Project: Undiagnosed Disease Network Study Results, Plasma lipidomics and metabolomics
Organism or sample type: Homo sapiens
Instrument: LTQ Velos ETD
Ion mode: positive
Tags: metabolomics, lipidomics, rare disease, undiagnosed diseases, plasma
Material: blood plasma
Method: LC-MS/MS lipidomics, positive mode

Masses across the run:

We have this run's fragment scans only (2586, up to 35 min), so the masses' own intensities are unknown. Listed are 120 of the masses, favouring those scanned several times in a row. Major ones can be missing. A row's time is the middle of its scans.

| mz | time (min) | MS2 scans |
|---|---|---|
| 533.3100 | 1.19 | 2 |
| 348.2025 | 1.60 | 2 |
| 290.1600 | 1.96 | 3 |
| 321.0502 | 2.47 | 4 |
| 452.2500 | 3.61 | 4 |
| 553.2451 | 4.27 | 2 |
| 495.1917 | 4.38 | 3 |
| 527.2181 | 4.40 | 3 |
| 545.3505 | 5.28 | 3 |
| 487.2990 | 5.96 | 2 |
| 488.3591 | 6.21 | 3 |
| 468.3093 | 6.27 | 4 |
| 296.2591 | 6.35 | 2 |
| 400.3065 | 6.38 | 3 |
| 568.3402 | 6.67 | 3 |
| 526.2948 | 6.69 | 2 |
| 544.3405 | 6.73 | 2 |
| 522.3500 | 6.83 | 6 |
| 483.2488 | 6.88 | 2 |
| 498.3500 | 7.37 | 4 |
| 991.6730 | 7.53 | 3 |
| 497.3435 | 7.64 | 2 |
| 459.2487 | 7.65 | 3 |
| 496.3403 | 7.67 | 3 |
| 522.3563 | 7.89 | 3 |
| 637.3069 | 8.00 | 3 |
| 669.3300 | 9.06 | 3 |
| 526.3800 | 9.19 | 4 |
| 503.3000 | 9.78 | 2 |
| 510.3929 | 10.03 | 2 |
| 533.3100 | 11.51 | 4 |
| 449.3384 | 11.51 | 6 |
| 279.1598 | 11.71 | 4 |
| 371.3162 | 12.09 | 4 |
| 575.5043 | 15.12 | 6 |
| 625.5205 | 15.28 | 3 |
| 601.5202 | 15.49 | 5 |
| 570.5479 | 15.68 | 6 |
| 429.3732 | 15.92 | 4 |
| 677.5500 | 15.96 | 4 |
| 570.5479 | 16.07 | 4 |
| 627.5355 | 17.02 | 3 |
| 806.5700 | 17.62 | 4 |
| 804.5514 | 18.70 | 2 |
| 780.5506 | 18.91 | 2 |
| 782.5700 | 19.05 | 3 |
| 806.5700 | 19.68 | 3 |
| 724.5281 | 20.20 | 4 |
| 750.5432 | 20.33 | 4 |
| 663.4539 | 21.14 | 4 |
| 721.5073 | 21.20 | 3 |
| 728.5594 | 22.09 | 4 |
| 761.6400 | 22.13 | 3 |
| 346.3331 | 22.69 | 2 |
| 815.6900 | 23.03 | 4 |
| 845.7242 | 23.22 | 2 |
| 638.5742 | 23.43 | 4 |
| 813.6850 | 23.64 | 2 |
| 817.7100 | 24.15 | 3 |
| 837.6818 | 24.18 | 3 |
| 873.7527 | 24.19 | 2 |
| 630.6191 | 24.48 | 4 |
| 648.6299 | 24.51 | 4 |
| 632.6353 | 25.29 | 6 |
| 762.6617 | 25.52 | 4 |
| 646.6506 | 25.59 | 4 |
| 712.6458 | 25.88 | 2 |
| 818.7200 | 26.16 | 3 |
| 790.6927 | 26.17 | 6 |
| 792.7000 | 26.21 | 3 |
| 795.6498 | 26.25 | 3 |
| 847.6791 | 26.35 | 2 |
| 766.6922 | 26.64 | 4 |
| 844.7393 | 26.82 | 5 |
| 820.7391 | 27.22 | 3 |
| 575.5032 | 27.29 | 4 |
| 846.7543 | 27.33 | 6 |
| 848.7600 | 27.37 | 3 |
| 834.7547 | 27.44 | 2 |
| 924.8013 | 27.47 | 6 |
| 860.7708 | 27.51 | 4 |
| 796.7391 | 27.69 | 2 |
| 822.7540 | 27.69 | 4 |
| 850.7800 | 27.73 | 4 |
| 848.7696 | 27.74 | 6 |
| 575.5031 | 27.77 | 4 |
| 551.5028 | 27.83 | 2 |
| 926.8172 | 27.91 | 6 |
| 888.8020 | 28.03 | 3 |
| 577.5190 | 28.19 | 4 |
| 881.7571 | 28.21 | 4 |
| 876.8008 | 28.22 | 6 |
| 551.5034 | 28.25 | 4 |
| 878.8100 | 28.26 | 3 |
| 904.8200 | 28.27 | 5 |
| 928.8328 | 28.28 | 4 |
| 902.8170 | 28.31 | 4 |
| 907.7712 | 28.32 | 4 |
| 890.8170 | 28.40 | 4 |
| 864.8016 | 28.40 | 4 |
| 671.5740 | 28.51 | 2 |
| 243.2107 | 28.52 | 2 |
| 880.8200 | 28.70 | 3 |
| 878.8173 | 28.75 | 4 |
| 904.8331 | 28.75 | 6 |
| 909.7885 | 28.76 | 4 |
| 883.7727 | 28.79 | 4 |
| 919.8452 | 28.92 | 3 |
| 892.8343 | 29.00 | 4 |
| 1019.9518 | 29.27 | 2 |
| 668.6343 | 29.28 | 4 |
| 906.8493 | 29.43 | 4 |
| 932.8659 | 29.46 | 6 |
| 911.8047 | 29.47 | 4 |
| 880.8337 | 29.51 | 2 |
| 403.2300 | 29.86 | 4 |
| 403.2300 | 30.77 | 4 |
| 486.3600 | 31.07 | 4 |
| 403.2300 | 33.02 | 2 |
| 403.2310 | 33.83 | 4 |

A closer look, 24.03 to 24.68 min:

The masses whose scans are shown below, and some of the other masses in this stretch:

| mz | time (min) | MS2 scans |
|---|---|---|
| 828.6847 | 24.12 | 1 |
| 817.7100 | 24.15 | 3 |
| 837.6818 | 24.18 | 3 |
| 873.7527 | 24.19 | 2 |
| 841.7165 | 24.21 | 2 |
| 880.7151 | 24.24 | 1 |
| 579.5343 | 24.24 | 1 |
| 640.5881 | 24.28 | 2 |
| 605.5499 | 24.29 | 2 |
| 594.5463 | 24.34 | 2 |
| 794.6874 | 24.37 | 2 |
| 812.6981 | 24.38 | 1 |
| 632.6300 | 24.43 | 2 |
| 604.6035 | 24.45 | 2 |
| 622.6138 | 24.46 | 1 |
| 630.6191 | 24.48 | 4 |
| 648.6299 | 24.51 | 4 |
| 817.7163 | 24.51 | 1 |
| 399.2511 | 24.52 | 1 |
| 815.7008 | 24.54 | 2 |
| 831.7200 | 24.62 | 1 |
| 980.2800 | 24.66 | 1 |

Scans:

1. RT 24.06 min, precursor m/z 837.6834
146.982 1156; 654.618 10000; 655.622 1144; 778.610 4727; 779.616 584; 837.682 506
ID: Probably SM 42:1;O2, C47H95N2O6P, as [M+Na]+. (p = 0.82).
Fragment ions: 146.982 C2H5NaO4P+ | 778.610 C44H86NNaO6P+ (loss of C3H9N) | 837.682 precursor

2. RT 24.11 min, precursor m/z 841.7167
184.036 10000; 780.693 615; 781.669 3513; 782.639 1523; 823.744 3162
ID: The ion is C49H98N2O6P+. A better scan would help confirm this.

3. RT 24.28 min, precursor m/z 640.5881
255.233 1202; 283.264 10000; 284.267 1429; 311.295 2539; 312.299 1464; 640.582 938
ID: Best ion formula, uncertain: C39H78NO5+.
Fragment ions: 255.233 C16H31O2+ | 283.264 C18H35O2+ | 311.295 C20H39O2+ | 640.582 precursor

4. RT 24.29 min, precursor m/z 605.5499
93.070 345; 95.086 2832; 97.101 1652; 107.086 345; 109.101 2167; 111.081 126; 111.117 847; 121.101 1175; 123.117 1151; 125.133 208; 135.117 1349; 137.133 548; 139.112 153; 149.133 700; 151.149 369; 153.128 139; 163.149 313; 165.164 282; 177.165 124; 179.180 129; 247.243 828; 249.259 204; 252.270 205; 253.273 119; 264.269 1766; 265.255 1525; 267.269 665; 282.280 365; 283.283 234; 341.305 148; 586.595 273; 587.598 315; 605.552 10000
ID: C39H73O4+; most likely C39H74O5 as [M+H-H2O]+. No structure assigned. (p = 0.94).
Fragment ions: 93.070 C7H9+ | 95.086 C7H11+ | 97.101 C7H13+ | 107.086 C8H11+ | 109.101 C8H13+ | 111.081 C7H11O+ | 111.117 C8H15+ | 121.101 C9H13+ | 123.117 C9H15+ | 125.133 C9H17+ | 135.117 C10H15+ | 137.133 C10H17+ | 139.112 C9H15O+ | 149.133 C11H17+ | 151.149 C11H19+ | 153.128 C10H17O+ | 163.149 C12H19+ | 165.164 C12H21+ | 177.165 C13H21+ | 179.180 C13H23+ | 247.243 C18H31+ | 249.259 C18H33+ | 267.269 C18H35O+ | 341.305 C21H41O3+ | 605.552 precursor

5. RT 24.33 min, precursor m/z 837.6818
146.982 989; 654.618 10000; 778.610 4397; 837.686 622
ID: Probably SM 42:1;O2, C47H95N2O6P, as [M+Na]+. (p = 0.83).
Fragment ions: 146.982 C2H5NaO4P+ | 778.610 C44H86NNaO6P+ (loss of C3H9N) | 837.686 precursor

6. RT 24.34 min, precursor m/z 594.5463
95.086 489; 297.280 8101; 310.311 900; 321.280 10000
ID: C37H72NO4+; most likely C37H68O4 as [M+NH4]+. No structure assigned. (p = 0.96). Class: Fatty Acyls.
Fragment ions: 95.086 C7H11+ | 297.280 C19H37O2+ | 310.311 C20H40NO+ | 321.280 C21H37O2+
Chance of each structure for C37H68O4 [M+NH4]+: 32% CCCCCC=CCC=CCCCCCCCC(=O)OC(C)COC(=O)CCCCCCCCCCCCCCC | 5% 3-hexadecanoyloxypropyl (9Z,12Z)-octadeca-9,12-dienoate, CCCCCC=CCC=CCCCCCCCC(=O)OCCCOC(=O)CCCCCCCCCCCCCCC | 4% CCCCCC=CCC=CCCCCCCCC(=O)OCC(C)OC(=O)CCCCCCCCCCCCCCC (in silico) | 59% not listed

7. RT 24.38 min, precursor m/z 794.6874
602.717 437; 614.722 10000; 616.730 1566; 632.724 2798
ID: The ion is C48H92NO7+. A better scan would help confirm this. Much of the strong signal is not assigned to this ion.

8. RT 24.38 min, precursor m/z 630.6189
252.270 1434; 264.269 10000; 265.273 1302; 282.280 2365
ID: Lipid: Cer 18:1;O2/24:1 (C42H81NO3, [M+H-H2O]+).
Fragment ions: 252.270 C17H34N+ | 264.269 C18H34N+ | 282.280 C18H36NO+

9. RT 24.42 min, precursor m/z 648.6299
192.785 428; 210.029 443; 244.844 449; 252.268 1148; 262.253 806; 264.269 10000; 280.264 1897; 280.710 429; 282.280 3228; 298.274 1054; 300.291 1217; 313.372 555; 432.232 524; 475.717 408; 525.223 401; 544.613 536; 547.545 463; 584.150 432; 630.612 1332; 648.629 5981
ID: Appears at about the same time as scan 8, and the two masses fit one molecule, C42H81NO3, as [M+H-H2O]+ there and [M+H]+ here. The fragments point to ceramide: Cer 18:1;O2/24:1, C42H81NO3, [M+H]+.
Fragment ions: 252.268 C17H34N+ | 262.253 C18H32N+ | 264.269 C18H34N+ | 280.264 C18H34NO+ | 282.280 C18H36NO+ | 298.274 C18H36NO2+ | 300.291 C18H38NO2+ | 547.545 C37H71O2+ | 648.629 precursor

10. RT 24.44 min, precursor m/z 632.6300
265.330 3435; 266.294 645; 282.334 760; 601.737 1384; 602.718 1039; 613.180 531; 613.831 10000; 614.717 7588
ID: Reads as inorganic or metal-containing ion. (p = 0.80)

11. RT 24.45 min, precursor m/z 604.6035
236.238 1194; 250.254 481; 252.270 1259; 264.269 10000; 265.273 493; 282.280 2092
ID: [M+H-H2O]+ of Cer 18:1;O2/22:0, C40H79NO3 (rule-based lipid annotation).
Fragment ions: 236.238 C16H30N+ | 250.254 C17H32N+ | 252.270 C17H34N+ | 264.269 C18H34N+ | 282.280 C18H36NO+

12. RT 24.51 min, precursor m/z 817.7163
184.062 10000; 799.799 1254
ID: Probably SM 42:0;O2, C47H97N2O6P, as [M+H]+. A better scan would help confirm this. (p = 0.86)

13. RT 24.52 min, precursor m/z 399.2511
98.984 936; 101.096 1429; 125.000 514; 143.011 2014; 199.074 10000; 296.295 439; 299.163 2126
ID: Tentative: Tri(butoxyethyl)phosphate (C18H39O7P, [M+H]+), C(CC)COCCOP(=O)(OCCOCCCC)OCCOCCCC, or a close isomer.
Fragment ions: 98.984 H4O4P+ | 101.096 C6H13O+ | 125.000 C2H6O4P+ | 143.011 C2H8O5P+ | 199.074 C6H16O5P+ | 299.163 C12H28O6P+

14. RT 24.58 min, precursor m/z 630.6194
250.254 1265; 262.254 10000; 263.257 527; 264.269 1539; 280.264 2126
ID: The ion is C42H80NO2+. (p = 1.00). Class: Fatty Acyls.
Fragment ions: 250.254 C17H32N+ | 262.254 C18H32N+ | 264.269 C18H34N+ | 280.264 C18H34NO+

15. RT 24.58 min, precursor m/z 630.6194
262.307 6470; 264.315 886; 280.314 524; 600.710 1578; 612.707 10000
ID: The ion is C42H80NO2+. A better scan would help confirm this. Much of the strong signal is not assigned to this ion.

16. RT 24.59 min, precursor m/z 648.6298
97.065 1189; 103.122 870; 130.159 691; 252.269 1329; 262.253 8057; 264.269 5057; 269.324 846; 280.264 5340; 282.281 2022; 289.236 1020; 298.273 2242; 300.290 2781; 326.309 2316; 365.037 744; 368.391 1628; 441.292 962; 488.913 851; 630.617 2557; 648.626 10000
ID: This mass peaks at the same time as that of scan 8, and together they fit one molecule, C42H81NO3, as [M+H-H2O]+ there and [M+H]+ here. Cer 42:2;O2, C42H81NO3, [M+H]+; ceramide by its class-specific fragments.
Fragment ions: 97.065 C6H9O+ | 130.159 C8H20N+ | 252.269 C17H34N+ | 262.253 C18H32N+ | 264.269 C18H34N+ | 280.264 C18H34NO+ | 282.281 C18H36NO+ | 298.273 C18H36NO2+ | 300.290 C18H38NO2+ | 368.391 C24H50NO+ | 630.617 C42H80NO2+ (loss of H2O) | 648.626 precursor

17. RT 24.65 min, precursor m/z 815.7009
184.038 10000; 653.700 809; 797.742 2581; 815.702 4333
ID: Probably SM 42:1;O2, C47H95N2O6P, as [M+H]+. A better scan would help confirm this. (p = 0.73).
Fragment ions: 184.038 C4H11NO5P+ | 815.702 precursor

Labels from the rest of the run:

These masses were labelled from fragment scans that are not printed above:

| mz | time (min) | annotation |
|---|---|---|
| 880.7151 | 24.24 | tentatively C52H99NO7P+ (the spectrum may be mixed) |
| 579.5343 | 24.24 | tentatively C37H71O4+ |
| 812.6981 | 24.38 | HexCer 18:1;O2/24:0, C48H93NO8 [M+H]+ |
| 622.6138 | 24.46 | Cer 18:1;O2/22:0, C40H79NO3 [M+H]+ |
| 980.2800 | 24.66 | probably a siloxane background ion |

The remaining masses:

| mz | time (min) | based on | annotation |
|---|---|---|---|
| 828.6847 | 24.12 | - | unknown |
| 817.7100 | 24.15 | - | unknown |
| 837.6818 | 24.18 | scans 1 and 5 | likely SM 42:1;O2, C47H95N2O6P [M+Na]+ |
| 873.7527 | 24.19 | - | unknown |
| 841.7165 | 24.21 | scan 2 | probably C49H98N2O6P+ |
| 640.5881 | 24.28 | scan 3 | tentatively C39H78NO5+ |
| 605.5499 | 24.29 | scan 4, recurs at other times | probably C39H74O5 [M+H-H2O]+ (perhaps background, or a peak's tail) |
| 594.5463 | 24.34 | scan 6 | probably C37H68O4 [M+NH4]+ |
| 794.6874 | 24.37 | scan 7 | probably C48H92NO7+ (the spectrum may be mixed) |
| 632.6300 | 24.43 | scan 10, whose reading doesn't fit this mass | unknown |
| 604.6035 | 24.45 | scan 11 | Cer 18:1;O2/22:0, C40H79NO3 [M+H-H2O]+ |
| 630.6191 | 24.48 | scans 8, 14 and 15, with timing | probably [M+H-H2O]+ of the molecule that gives 648.6299 (Cer 18:1;O2/24:1) |
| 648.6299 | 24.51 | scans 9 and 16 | Cer 18:1;O2/24:1, C42H81NO3 [M+H]+ |
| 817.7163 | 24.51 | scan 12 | likely SM 42:0;O2, C47H97N2O6P [M+H]+ |
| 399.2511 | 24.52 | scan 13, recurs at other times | tentatively Tri(butoxyethyl)phosphate or an isomer, C18H39O7P [M+H]+, usually a lab contaminant (perhaps background, or a peak's tail) |
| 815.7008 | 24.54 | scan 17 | likely SM 42:1;O2, C47H95N2O6P [M+H]+ |
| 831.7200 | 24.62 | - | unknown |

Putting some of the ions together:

- At 24.51 min, 2 masses probably come from one molecule, Cer 18:1;O2/24:1 (C42H81NO3): 648.6299 [M+H]+ and 630.6191 [M+H-H2O]+.